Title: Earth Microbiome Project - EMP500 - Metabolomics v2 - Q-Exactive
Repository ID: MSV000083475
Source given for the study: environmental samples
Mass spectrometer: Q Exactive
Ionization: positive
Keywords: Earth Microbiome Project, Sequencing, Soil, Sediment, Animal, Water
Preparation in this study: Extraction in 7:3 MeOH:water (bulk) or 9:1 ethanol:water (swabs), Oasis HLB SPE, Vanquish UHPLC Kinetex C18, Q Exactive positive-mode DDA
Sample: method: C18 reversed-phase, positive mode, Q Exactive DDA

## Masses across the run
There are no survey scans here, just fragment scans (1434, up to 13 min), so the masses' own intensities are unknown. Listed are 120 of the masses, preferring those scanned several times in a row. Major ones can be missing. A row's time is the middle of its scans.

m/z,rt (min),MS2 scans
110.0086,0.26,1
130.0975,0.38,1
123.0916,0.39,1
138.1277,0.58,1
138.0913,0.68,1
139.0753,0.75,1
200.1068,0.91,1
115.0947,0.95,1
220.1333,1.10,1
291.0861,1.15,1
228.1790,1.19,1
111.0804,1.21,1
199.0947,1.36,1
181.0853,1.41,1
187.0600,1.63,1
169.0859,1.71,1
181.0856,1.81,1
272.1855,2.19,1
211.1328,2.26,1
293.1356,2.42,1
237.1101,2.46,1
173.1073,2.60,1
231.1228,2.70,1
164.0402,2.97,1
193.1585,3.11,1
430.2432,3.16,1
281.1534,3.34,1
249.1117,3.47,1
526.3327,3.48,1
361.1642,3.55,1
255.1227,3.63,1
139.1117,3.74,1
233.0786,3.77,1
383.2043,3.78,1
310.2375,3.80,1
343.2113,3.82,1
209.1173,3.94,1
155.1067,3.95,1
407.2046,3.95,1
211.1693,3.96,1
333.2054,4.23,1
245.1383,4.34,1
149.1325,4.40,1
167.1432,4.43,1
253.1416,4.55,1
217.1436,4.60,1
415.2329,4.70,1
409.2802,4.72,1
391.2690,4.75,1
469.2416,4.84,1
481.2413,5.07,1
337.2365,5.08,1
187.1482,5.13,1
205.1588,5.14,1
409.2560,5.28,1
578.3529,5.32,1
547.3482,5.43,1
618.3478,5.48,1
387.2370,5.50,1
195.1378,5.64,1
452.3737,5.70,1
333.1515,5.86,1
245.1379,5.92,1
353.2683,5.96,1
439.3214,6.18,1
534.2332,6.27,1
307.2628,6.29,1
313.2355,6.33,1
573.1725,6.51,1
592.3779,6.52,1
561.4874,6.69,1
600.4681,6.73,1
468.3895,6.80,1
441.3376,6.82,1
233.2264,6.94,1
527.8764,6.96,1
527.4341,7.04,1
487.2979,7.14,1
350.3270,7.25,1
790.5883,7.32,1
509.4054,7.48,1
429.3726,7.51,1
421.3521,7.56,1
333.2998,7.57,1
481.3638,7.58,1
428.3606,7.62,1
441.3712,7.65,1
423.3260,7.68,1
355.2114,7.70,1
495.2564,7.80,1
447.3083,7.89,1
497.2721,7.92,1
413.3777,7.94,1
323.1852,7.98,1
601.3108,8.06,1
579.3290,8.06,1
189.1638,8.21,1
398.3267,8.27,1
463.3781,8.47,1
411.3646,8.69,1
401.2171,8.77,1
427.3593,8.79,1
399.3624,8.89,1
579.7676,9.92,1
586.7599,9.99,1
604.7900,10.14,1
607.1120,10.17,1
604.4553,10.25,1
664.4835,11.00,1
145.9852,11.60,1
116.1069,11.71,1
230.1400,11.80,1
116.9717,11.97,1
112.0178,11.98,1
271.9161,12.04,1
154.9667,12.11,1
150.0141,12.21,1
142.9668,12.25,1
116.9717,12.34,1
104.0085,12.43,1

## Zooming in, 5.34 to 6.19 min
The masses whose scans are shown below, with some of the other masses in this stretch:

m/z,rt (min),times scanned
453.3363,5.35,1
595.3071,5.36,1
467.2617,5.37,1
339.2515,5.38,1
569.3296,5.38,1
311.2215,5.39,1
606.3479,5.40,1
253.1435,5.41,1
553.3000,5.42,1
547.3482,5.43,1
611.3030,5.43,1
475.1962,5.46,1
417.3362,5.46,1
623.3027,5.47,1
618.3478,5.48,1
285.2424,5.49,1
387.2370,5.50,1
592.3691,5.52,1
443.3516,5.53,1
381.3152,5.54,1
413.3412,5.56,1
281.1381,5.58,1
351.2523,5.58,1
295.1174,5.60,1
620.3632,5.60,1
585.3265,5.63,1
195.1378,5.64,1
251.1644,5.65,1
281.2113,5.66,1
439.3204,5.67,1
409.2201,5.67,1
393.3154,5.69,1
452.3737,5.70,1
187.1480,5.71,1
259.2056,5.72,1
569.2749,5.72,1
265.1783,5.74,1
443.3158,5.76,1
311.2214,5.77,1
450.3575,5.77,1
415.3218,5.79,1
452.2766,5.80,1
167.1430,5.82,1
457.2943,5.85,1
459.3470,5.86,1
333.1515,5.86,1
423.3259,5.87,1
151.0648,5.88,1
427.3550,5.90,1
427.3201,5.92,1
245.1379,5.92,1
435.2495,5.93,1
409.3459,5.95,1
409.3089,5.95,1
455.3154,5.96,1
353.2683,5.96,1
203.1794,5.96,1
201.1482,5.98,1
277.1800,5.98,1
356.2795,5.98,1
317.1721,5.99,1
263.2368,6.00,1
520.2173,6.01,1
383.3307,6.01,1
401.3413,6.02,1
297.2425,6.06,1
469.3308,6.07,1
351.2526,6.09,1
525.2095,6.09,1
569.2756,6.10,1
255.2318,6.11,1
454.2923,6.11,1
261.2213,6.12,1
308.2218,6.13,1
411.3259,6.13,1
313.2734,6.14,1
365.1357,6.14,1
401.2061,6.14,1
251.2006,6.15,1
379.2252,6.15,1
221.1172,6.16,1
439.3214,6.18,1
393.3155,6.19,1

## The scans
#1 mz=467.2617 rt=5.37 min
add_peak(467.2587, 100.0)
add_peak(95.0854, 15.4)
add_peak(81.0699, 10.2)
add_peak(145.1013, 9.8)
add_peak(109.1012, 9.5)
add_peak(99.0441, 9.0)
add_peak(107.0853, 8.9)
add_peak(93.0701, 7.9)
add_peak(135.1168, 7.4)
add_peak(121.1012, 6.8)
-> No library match. Ranked ion formulas (unconfirmed): C23H40NaO8+, score 0.10. Small ions: 145.1013 C11H13+, 135.1168 C10H15+, 109.1012 C8H13+, 107.0853 C8H11+, 99.0441 C5H7O2+, 95.0854 C7H11+, 93.0701 C7H9+, 81.0699 C6H9+.

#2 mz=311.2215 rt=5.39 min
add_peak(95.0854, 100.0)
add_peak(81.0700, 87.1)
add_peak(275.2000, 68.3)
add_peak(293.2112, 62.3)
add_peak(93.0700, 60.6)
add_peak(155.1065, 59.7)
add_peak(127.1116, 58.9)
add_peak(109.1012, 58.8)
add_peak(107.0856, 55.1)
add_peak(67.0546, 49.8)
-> Composition C18H31O4+; not identified further. Estimated probability 1.00.
Peaks: 67.0546 C5H7+; 81.0700 C6H9+; 93.0700 C7H9+; 95.0854 C7H11+; 107.0856 C8H11+; 109.1012 C8H13+; 127.1116 C8H15O+ loss of C10H16O3; 155.1065 C9H15O2+ loss of C9H16O2; 275.2000 C18H27O2+ loss of 2 H2O; 293.2112 C18H29O3+ loss of H2O

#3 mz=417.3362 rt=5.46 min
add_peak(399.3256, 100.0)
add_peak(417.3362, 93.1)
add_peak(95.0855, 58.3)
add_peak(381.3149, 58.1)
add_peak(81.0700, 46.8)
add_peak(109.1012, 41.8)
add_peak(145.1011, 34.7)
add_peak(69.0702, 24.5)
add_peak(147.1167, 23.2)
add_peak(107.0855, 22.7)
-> Level 3: related to the [M+H-H2O]+ ion of cholestan-6-oxo-3,5-diol (LMST01010126), CC(C)CCCC(C)C1CCC2C3CC(=O)C4(O)CC(O)CCC4(C)C3CCC12C, with +O (+15.9949 Da). (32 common, 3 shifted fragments) That gives C27H45O3+. Suggests an extra oxygen (hydroxylated or oxidized form). The link is tentative.
Peaks: 69.0702 C5H9+; 81.0700 C6H9+; 95.0855 C7H11+; 107.0855 C8H11+; 109.1012 C8H13+; 145.1011 C11H13+; 147.1167 C11H15+; 381.3149 C27H41O+ loss of 2 H2O; 399.3256 C27H43O2+ loss of H2O; 417.3362 precursor

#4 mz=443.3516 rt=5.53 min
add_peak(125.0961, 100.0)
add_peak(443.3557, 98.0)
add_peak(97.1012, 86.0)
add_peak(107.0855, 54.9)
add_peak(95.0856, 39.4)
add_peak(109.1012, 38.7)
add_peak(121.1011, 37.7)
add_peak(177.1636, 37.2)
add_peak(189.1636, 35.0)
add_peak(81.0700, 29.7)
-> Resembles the [M+H-2H2O]+ spectrum of Obeticholic acid (CCC1C(O)C2C3CCC(C(C)CCC(=O)O)C3(C)CCC2C2(C)CCC(O)CC12, m/z 385.3101); the precursor differs by +C3H6O. 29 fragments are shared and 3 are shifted. That gives C29H47O3+. The link is tentative.
Peaks: 81.0700 C6H9+; 95.0856 C7H11+; 97.1012 C7H13+; 107.0855 C8H11+; 109.1012 C8H13+; 125.0961 C8H13O+; 177.1636 C13H21+; 189.1636 C14H21+; 443.3557 precursor

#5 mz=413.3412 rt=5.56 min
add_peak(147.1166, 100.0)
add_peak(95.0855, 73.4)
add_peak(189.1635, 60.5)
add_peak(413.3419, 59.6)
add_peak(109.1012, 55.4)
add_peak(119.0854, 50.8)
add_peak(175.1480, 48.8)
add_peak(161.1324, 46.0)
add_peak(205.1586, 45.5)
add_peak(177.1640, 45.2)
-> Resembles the [M+H]+ spectrum of a known compound (CC(=CCCC(C)C1CCC2(C)C3=CCC4C(C)(C)C(=O)CCC4(C)C3CCC12C)C(=O)O, m/z 455.3520); the precursor differs by -C2H2O. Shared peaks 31, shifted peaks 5. Ion C28H45O2+, neutral C28H44O2. The scaffold is a hypothesis.
Peaks: 95.0855 C7H11+; 109.1012 C8H13+; 119.0854 C9H11+; 147.1166 C11H15+; 161.1324 C12H17+; 175.1480 C13H19+; 189.1635 C14H21+; 205.1586 C14H21O+; 413.3419 precursor

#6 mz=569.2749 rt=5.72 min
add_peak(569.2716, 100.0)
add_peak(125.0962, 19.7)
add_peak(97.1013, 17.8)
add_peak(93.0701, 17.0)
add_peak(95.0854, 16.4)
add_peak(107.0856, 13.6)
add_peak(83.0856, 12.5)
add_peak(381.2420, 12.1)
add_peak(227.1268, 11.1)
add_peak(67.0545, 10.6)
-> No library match. No formula scored well. Small ions: 125.0962 C8H13O+, 107.0856 C8H11+, 97.1013 C7H13+, 95.0854 C7H11+, 93.0701 C7H9+, 83.0856 C6H11+, 67.0545 C5H7+.

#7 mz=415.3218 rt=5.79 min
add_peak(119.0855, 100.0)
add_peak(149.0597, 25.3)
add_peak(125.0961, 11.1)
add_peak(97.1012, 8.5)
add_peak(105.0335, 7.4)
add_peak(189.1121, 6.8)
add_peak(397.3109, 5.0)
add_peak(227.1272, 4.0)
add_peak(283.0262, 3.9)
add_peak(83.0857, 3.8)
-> Composition C27H43O3+; not identified further. Estimated probability 0.97.
Peaks: 97.1012 C7H13+; 105.0335 C7H5O+; 119.0855 C9H11+; 125.0961 C8H13O+; 149.0597 C9H9O2+; 397.3109 C27H41O2+ loss of H2O
Ranked candidates for C27H46O5 [M+H-2H2O]+: CCC1C(O)C2C(CC(O)C3(C)C(C(C)CC(C)C(=O)O)CCC23)C2(C)CCC(O)CC12, p=0.29; none of these, p=0.71

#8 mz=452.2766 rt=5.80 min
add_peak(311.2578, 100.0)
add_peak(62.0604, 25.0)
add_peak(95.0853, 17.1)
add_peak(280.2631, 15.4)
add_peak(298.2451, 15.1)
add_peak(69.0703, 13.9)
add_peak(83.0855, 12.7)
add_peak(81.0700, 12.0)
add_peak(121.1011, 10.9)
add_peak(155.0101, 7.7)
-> lysophosphatidylethanolamine; LPE 16:1; C21H42NO7P; [M+H]+.
Peaks: 62.0604 C2H8NO+; 69.0703 C5H9+; 81.0700 C6H9+; 83.0855 C6H11+; 95.0853 C7H11+; 155.0101 C3H8O5P+; 280.2631 C18H34NO+ loss of C3H9O6P; 311.2578 C19H35O3+ loss of C2H8NO4P

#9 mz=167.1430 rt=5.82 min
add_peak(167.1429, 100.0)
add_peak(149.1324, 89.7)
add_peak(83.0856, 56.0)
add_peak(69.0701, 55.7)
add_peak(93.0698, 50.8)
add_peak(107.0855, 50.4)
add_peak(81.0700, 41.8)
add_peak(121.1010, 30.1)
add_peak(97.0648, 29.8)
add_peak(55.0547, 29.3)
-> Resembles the [M+H-2H2O]+ spectrum of 12-Hydroxy lauric acid (O=C(O)CCCCCCCCCCCO, m/z 181.1587); the precursor differs by -CH2. 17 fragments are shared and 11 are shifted. Ion formula C11H19O+.
Peaks: 55.0547 C4H7+ loss of C7H12O; 69.0701 C5H9+ loss of C6H10O; 81.0700 C6H9+ loss of C5H10O; 83.0856 C6H11+ loss of C5H8O; 93.0698 C7H9+ loss of C4H10O; 97.0648 C6H9O+ loss of C5H10; 107.0855 C8H11+ loss of C3H8O; 149.1324 C11H17+ loss of H2O; 167.1429 precursor

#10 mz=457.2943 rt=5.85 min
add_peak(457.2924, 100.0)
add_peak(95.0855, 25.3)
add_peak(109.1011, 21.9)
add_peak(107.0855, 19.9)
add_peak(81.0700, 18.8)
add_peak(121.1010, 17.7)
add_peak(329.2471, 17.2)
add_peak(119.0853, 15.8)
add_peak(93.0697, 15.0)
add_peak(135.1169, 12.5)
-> Composition C28H41O5+; not identified further. Estimated probability 0.95.
Peaks: 81.0700 C6H9+; 93.0697 C7H9+; 95.0855 C7H11+; 107.0855 C8H11+; 109.1011 C8H13+; 119.0853 C9H11+; 135.1169 C10H15+; 329.2471 C22H33O2+ loss of C6H8O3; 457.2924 precursor

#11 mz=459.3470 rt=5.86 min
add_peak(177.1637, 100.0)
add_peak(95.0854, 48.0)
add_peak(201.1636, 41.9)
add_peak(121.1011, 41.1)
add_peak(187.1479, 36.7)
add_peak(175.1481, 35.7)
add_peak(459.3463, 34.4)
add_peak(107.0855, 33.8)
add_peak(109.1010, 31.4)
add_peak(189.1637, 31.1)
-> C29H47O4+; most likely C29H46O4 as [M+H]+. No structure assigned. Estimated probability 0.95. Likely class: Prenol lipids.
Peaks: 95.0854 C7H11+; 107.0855 C8H11+; 109.1010 C8H13+; 175.1481 C13H19+; 177.1637 C13H21+; 187.1479 C14H19+; 189.1637 C14H21+; 201.1636 C15H21+; 459.3463 precursor

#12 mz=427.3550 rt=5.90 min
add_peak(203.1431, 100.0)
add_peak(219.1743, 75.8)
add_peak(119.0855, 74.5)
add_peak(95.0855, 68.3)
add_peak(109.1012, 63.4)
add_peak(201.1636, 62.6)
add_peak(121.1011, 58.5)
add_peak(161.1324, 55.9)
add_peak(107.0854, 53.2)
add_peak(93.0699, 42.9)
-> Composition C29H47O2+; not identified further. Estimated probability 1.00. Likely class: Prenol lipids.
Peaks: 93.0699 C7H9+; 95.0855 C7H11+; 107.0854 C8H11+; 109.1012 C8H13+; 119.0855 C9H11+; 161.1324 C12H17+; 201.1636 C15H21+; 203.1431 C14H19O+; 219.1743 C15H23O+

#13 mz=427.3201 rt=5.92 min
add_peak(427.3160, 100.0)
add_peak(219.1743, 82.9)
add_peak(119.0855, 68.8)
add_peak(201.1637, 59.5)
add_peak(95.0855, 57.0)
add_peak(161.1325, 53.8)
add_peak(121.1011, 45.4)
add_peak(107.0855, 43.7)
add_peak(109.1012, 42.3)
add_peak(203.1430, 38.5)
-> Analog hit: Obeticholic acid | CCC1C(O)C2C3CCC(C(C)CCC(=O)O)C3(C)CCC2C2(C)CCC(O)CC12 | [M+H-2H2O]+ | delta +42.0106 | +C2H2O. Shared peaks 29, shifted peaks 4. Ion formula C28H43O3+. The link is tentative.
Peaks: 95.0855 C7H11+; 107.0855 C8H11+; 109.1012 C8H13+; 119.0855 C9H11+; 161.1325 C12H17+; 201.1637 C15H21+; 203.1430 C14H19O+; 219.1743 C15H23O+; 427.3160 precursor

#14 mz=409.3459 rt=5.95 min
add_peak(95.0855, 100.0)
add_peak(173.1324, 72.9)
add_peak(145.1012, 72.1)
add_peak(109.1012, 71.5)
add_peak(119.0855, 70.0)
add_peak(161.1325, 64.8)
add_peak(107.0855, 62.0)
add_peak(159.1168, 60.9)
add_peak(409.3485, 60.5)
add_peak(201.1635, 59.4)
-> Level 4: C29H45O+.
Peaks: 95.0855 C7H11+; 107.0855 C8H11+; 109.1012 C8H13+; 119.0855 C9H11+; 145.1012 C11H13+; 159.1168 C12H15+; 161.1325 C12H17+; 173.1324 C13H17+; 201.1635 C15H21+; 409.3485 precursor

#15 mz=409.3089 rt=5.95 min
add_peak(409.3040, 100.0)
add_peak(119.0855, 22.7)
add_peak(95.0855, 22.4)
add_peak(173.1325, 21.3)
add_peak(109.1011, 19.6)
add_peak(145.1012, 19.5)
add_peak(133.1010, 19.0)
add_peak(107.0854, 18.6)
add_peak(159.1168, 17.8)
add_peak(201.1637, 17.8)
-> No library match. Ranked ion formulas (unconfirmed): C20H45N2O4S+, score 0.13. Small ions: 173.1325 C13H17+, 159.1168 C12H15+, 145.1012 C11H13+, 133.1010 C10H13+, 119.0855 C9H11+, 109.1011 C8H13+, 107.0854 C8H11+, 95.0855 C7H11+.

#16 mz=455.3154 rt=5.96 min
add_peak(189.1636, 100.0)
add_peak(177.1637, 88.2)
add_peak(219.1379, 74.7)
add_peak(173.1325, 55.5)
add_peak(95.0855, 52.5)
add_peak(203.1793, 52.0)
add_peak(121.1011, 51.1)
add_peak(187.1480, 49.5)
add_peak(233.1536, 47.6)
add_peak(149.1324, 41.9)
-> Composition C29H43O4+; not identified further. Estimated probability 1.00.
Peaks: 95.0855 C7H11+; 149.1324 C11H17+; 173.1325 C13H17+; 177.1637 C13H21+; 187.1480 C14H19+; 189.1636 C14H21+; 203.1793 C15H23+; 219.1379 C14H19O2+; 233.1536 C15H21O2+

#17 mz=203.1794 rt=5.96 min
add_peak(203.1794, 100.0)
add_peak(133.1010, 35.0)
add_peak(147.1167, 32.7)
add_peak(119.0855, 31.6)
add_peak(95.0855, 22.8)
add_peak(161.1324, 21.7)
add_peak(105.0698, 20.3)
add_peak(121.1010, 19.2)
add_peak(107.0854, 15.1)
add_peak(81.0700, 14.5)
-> Composition C15H23+; not identified further. Estimated probability 1.00.
Peaks: 81.0700 C6H9+ loss of C9H14; 95.0855 C7H11+ loss of C8H12; 105.0698 C8H9+ loss of C7H14; 107.0854 C8H11+ loss of C7H12; 119.0855 C9H11+ loss of C6H12; 133.1010 C10H13+ loss of C5H10; 147.1167 C11H15+ loss of C4H8; 161.1324 C12H17+ loss of C3H6; 203.1794 precursor

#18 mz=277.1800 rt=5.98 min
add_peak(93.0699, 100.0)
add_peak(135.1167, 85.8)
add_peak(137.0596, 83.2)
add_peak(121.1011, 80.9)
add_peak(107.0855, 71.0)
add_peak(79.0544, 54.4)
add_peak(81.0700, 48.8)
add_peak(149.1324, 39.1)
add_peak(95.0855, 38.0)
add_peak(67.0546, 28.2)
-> Composition C17H25O3+; not identified further. Estimated probability 1.00.
Peaks: 67.0546 C5H7+; 79.0544 C6H7+ loss of C11H18O3; 81.0700 C6H9+ loss of C11H16O3; 93.0699 C7H9+ loss of C10H16O3; 95.0855 C7H11+ loss of C10H14O3; 107.0855 C8H11+ loss of C9H14O3; 135.1167 C10H15+ loss of C7H10O3; 137.0596 C8H9O2+ loss of C9H16O; 149.1324 C11H17+ loss of C6H8O3

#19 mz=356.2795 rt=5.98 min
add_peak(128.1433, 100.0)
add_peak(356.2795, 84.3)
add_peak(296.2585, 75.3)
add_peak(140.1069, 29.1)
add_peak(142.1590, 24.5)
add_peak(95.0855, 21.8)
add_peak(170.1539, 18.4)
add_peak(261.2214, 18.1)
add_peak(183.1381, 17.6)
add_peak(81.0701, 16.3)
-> C20H38NO4+; most likely C20H37NO4 as [M+H]+. No structure assigned. Estimated probability 0.83.
Peaks: 81.0701 C6H9+; 95.0855 C7H11+; 128.1433 C8H18N+; 140.1069 C8H14NO+; 142.1590 C9H20N+; 170.1539 C10H20NO+ loss of C10H18O3; 183.1381 C11H19O2+ loss of C9H19NO2; 261.2214 C18H29O+; 296.2585 C18H34NO2+ loss of C2H4O2; 356.2795 precursor

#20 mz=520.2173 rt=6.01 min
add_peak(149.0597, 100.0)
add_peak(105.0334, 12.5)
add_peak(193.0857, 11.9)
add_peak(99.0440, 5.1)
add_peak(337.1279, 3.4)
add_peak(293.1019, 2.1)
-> C26H34NO10+; most likely C26H30O10 as [M+NH4]+. No structure assigned. Estimated probability 0.97. Likely class: Benzene and substituted derivatives.
Peaks: 99.0440 C5H7O2+; 105.0334 C7H5O+; 149.0597 C9H9O2+; 193.0857 C11H13O3+
Ranked candidates for C26H30O10 [M+NH4]+: O=C(CCC(=O)OCCOCCOC(=O)c1ccccc1)OCCOCCOC(=O)c1ccccc1 (in silico), p=0.23; none of these, p=0.77

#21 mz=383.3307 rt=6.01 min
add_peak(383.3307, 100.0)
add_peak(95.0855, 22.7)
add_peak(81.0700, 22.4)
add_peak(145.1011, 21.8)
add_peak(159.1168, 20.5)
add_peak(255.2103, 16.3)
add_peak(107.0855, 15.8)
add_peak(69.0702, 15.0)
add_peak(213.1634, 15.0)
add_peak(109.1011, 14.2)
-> Composition C27H43O+; not identified further. Estimated probability 1.00. Likely class: Steroids and steroid derivatives.
Peaks: 69.0702 C5H9+; 81.0700 C6H9+; 95.0855 C7H11+; 107.0855 C8H11+; 109.1011 C8H13+; 145.1011 C11H13+; 159.1168 C12H15+; 213.1634 C16H21+ loss of C11H22O; 255.2103 C19H27+ loss of C8H16O; 383.3307 precursor

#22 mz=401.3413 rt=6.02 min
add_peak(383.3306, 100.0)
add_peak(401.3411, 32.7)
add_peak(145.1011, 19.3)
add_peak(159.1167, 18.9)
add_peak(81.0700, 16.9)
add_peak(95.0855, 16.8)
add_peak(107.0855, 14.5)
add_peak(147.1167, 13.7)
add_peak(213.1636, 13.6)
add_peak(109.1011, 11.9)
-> Composition C27H45O2+; not identified further. Estimated probability 1.00. Likely class: Steroids and steroid derivatives.
Peaks: 81.0700 C6H9+; 95.0855 C7H11+; 107.0855 C8H11+; 109.1011 C8H13+; 145.1011 C11H13+; 147.1167 C11H15+; 159.1167 C12H15+; 213.1636 C16H21+ loss of C11H24O2; 383.3306 C27H43O+ loss of H2O; 401.3411 precursor

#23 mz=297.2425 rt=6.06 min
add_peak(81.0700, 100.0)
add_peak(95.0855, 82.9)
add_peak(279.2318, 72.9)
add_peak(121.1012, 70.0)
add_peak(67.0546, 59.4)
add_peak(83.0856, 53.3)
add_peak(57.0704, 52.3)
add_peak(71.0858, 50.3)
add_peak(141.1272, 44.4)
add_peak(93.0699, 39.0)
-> Composition C18H33O3+; not identified further. Estimated probability 1.00.
Peaks: 57.0704 C4H9+; 67.0546 C5H7+; 71.0858 C5H11+; 81.0700 C6H9+; 83.0856 C6H11+; 93.0699 C7H9+; 95.0855 C7H11+; 141.1272 C9H17O+ loss of C9H16O2; 279.2318 C18H31O2+ loss of H2O

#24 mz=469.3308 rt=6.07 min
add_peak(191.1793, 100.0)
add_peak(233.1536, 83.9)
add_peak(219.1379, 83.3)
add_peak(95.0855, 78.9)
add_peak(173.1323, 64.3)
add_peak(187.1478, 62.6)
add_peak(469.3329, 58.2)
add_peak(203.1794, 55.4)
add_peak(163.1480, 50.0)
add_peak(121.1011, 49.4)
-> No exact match. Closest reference: 3-O-acetyl-11-hydroxy-beta-boswellic acid, CC(=O)OC1CCC2(C)C(CCC3(C)C2C(O)C=C2C4C(C)C(C)CCC4(C)CCC23C)C1(C)C(=O)O ([M+H-H2O]+ 497.3625), shifted by -28.0313 (-C2H4). 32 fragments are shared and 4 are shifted. That gives C30H45O4+. The scaffold is a hypothesis.
Peaks: 95.0855 C7H11+; 163.1480 C12H19+; 173.1323 C13H17+; 187.1478 C14H19+; 191.1793 C14H23+; 203.1794 C15H23+; 219.1379 C14H19O2+; 233.1536 C15H21O2+; 469.3329 precursor

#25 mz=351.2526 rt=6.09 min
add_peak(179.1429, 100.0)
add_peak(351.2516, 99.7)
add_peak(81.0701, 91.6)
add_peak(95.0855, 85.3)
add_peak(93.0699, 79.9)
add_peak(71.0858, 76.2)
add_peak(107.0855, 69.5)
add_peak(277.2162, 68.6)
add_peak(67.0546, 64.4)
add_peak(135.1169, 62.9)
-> Composition C21H35O4+; not identified further. Estimated probability 1.00.
Peaks: 67.0546 C5H7+; 71.0858 C5H11+; 81.0701 C6H9+; 93.0699 C7H9+; 95.0855 C7H11+; 107.0855 C8H11+; 135.1169 C10H15+; 179.1429 C12H19O+ loss of C9H16O3; 277.2162 C18H29O2+ loss of C3H6O2; 351.2516 precursor

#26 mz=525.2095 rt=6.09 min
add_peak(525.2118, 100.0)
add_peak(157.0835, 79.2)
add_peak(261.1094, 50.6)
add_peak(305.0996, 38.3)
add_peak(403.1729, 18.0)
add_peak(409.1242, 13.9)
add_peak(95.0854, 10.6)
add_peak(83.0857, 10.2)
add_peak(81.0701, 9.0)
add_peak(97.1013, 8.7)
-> C27H34NaO9+; most likely C27H34O9 as [M+Na]+. No structure assigned. Estimated probability 0.95. Likely class: Benzene and substituted derivatives.
Peaks: 81.0701 C6H9+; 83.0857 C6H11+; 95.0854 C7H11+; 97.1013 C7H13+; 157.0835 C6H14NaO3+; 261.1094 C13H18NaO4+; 305.0996 C14H18NaO6+; 403.1729 C20H28NaO7+ loss of C7H6O2; 525.2118 precursor

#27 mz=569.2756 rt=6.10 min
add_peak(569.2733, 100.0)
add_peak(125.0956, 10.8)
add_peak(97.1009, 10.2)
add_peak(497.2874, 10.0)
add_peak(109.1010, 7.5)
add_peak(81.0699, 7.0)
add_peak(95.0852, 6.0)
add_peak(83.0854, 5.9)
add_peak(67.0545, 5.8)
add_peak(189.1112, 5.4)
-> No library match. No formula scored well. Small ions: 125.0956 C8H13O+, 109.1010 C8H13+, 97.1009 C7H13+, 95.0852 C7H11+, 83.0854 C6H11+, 81.0699 C6H9+, 67.0545 C5H7+.

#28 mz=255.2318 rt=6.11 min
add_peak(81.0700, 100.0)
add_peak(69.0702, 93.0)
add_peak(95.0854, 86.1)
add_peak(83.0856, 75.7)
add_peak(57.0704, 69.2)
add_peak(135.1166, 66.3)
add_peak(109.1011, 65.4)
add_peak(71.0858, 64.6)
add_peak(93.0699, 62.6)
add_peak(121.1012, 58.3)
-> Composition C16H31O2+; not identified further. Estimated probability 1.00. Likely class: Fatty Acyls.
Peaks: 57.0704 C4H9+ loss of C12H22O2; 69.0702 C5H9+ loss of C11H22O2; 71.0858 C5H11+ loss of C11H20O2; 81.0700 C6H9+ loss of C10H22O2; 83.0856 C6H11+ loss of C10H20O2; 93.0699 C7H9+; 95.0854 C7H11+ loss of C9H20O2; 109.1011 C8H13+ loss of C8H18O2; 135.1166 C10H15+

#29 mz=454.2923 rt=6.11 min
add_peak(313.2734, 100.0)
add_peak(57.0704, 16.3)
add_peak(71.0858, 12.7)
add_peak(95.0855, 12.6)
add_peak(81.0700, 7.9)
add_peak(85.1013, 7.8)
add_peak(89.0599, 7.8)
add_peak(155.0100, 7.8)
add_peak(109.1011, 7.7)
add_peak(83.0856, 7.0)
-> Lipid: LPE 16:0 (C21H44NO7P, [M+H]+).
Peaks: 57.0704 C4H9+; 71.0858 C5H11+; 81.0700 C6H9+; 83.0856 C6H11+; 85.1013 C6H13+; 89.0599 C4H9O2+; 95.0855 C7H11+; 109.1011 C8H13+; 155.0100 C3H8O5P+; 313.2734 C19H37O3+ loss of C2H8NO4P

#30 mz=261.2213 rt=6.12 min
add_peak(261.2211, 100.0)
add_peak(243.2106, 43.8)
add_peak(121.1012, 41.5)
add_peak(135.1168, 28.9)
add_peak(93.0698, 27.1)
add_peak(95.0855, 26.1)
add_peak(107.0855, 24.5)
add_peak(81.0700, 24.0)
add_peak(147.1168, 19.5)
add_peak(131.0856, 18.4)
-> Composition C18H29O+; not identified further. Estimated probability 1.00.
Peaks: 81.0700 C6H9+ loss of C12H20O; 93.0698 C7H9+ loss of C11H20O; 95.0855 C7H11+ loss of C11H18O; 107.0855 C8H11+ loss of C10H18O; 131.0856 C10H11+ loss of C8H18O; 135.1168 C10H15+ loss of C8H14O; 147.1168 C11H15+ loss of C7H14O; 243.2106 C18H27+ loss of H2O; 261.2211 precursor

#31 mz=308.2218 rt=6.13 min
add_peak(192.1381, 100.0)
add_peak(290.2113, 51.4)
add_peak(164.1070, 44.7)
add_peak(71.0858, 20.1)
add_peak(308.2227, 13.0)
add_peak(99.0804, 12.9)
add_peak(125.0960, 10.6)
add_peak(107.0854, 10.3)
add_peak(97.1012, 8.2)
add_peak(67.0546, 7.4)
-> C18H30NO3+; most likely C18H29NO3 as [M+H]+. No structure assigned. Estimated probability 0.93.
Peaks: 67.0546 C5H7+; 71.0858 C5H11+; 97.1012 C7H13+; 99.0804 C6H11O+; 107.0854 C8H11+; 125.0960 C8H13O+ loss of C10H17NO2; 164.1070 C10H14NO+ loss of C8H16O2; 192.1381 C12H18NO+ loss of C6H12O2; 290.2113 C18H28NO2+ loss of H2O; 308.2227 precursor

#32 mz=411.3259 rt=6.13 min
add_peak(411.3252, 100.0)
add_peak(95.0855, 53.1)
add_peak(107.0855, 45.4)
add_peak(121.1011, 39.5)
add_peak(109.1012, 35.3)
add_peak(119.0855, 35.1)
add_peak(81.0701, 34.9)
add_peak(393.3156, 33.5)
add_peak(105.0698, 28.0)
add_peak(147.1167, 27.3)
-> Level 3: related to the [M+H-H2O]+ ion of 24-oxocholesterol (LMST01010133), CC(C)C(=O)CCC(C)C1CCC2C3CC=C4CC(O)CCC4(C)C3CCC12C, with +CO (+27.9949 Da). (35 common, 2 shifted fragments) That gives C28H43O2+. The scaffold is a hypothesis.
Peaks: 81.0701 C6H9+; 95.0855 C7H11+; 105.0698 C8H9+; 107.0855 C8H11+; 109.1012 C8H13+; 119.0855 C9H11+; 147.1167 C11H15+; 393.3156 C28H41O+ loss of H2O; 411.3252 precursor

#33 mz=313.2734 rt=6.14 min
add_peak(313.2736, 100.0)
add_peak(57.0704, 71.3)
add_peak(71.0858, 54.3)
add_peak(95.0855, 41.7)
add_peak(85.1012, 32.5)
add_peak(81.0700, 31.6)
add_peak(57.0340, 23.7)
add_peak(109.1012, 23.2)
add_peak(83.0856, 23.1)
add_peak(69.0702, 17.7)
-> Composition C19H37O3+; not identified further. Estimated probability 1.00. Likely class: Glycerolipids. Possibly formed in the source.
Peaks: 57.0340 C3H5O+; 57.0704 C4H9+; 69.0702 C5H9+; 71.0858 C5H11+; 81.0700 C6H9+; 83.0856 C6H11+; 85.1012 C6H13+; 95.0855 C7H11+; 109.1012 C8H13+; 313.2736 precursor

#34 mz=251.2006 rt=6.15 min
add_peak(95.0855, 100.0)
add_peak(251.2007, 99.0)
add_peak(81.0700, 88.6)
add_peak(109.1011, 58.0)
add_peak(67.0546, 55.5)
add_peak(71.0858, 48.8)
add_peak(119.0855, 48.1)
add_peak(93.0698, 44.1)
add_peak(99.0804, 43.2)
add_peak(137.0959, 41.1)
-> Composition C16H27O2+; not identified further. Estimated probability 1.00.
Peaks: 67.0546 C5H7+ loss of C11H20O2; 71.0858 C5H11+ loss of C11H16O2; 81.0700 C6H9+ loss of C10H18O2; 93.0698 C7H9+ loss of C9H18O2; 95.0855 C7H11+ loss of C9H16O2; 99.0804 C6H11O+ loss of C10H16O; 109.1011 C8H13+ loss of C8H14O2; 119.0855 C9H11+ loss of C7H16O2; 137.0959 C9H13O+ loss of C7H14O; 251.2007 precursor

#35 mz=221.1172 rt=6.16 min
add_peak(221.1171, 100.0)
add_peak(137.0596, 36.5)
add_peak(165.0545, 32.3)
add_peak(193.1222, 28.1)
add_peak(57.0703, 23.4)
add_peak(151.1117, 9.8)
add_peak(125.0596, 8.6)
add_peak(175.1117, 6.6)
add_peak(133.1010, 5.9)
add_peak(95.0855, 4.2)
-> Composition C13H17O3+; not identified further. Estimated probability 1.00.
Peaks: 57.0703 C4H9+ loss of C9H8O3; 95.0855 C7H11+ loss of C6H6O3; 125.0596 C7H9O2+ loss of C6H8O; 133.1010 C10H13+ loss of C3H4O3; 137.0596 C8H9O2+ loss of C5H8O; 151.1117 C10H15O+ loss of C3H2O2; 165.0545 C9H9O3+ loss of C4H8; 175.1117 C12H15O+ loss of CH2O2; 193.1222 C12H17O2+ loss of CO; 221.1171 precursor

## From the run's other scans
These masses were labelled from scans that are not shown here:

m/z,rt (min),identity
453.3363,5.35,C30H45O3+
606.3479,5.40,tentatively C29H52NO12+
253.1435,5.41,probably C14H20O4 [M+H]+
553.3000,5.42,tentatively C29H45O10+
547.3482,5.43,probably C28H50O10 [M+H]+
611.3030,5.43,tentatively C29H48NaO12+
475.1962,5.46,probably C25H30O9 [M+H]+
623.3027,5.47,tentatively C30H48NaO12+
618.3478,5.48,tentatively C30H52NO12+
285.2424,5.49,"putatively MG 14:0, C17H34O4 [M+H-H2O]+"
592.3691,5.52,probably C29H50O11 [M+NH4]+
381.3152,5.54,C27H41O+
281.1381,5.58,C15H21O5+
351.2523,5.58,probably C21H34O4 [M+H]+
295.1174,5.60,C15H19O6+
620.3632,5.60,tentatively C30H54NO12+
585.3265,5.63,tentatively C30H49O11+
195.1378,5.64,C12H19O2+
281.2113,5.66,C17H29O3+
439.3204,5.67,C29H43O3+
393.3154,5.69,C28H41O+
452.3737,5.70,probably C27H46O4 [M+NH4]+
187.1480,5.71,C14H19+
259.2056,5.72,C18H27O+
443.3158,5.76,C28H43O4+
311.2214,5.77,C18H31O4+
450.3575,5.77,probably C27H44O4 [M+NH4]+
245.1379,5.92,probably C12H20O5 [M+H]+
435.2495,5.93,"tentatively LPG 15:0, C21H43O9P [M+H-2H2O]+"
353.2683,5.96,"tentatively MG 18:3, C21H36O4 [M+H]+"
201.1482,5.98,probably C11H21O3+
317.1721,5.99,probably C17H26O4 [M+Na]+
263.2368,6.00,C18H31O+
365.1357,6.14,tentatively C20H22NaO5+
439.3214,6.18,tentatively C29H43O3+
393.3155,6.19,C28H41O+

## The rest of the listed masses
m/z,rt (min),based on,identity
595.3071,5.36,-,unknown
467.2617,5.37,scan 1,unknown
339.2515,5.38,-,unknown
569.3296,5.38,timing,probably [M+Na]+ of the molecule that gives 547.3482 (C28H50O10)
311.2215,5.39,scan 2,C18H31O4+
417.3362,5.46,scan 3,C27H45O3+
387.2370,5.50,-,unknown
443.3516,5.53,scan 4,C29H47O3+
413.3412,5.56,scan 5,probably C28H44O2 [M+H]+
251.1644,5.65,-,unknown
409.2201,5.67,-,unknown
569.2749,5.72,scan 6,unknown
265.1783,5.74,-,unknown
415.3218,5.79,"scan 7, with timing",probably [M+H-H2O]+ of the molecule that gives 450.3575 (C27H44O4)
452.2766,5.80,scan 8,"LPE 16:1, C21H42NO7P [M+H]+"
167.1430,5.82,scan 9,C11H19O+
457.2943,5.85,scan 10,C28H41O5+
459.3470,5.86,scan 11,probably C29H46O4 [M+H]+
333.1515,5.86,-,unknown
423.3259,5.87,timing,probably [M+H-2H2O]+ of the molecule that gives 459.3470 (C29H46O4)
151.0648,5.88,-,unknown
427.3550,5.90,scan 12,C29H47O2+
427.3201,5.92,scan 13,C28H43O3+
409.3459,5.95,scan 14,C29H45O+
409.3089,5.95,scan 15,unknown
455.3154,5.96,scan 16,C29H43O4+
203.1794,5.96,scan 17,C15H23+
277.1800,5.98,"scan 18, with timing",probably [M+H-H2O]+ of the molecule that gives 317.1721 (C17H26O4)
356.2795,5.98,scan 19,probably C20H37NO4 [M+H]+
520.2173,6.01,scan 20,probably C26H30O10 [M+NH4]+
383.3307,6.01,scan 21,C27H43O+
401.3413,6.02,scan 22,C27H45O2+
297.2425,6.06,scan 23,C18H33O3+
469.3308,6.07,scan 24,C30H45O4+
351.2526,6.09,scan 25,C21H35O4+
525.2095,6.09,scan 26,probably C27H34O9 [M+Na]+
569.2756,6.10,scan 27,unknown
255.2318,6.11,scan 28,C16H31O2+
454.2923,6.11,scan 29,"LPE 16:0, C21H44NO7P [M+H]+"
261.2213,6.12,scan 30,C18H29O+
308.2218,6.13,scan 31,probably C18H29NO3 [M+H]+
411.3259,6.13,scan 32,C28H43O2+
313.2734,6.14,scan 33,C19H37O3+
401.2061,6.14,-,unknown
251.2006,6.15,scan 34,C16H27O2+
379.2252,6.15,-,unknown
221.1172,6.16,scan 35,C13H17O3+

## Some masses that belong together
- At 5.43 min, 2 masses probably come from one molecule, C28H50O10: 547.3482 [M+H]+ and 569.3296 [M+Na]+.
- At 5.77 min, 2 masses probably come from one molecule, C27H44O4: 450.3575 [M+NH4]+ and 415.3218 [M+H-H2O]+.
- At 5.86 min, 2 masses probably come from one molecule, C29H46O4: 459.3470 [M+H]+ and 423.3259 [M+H-2H2O]+.
- At 5.99 min, 2 masses probably come from one molecule, C17H26O4: 317.1721 [M+Na]+ and 277.1800 [M+H-H2O]+.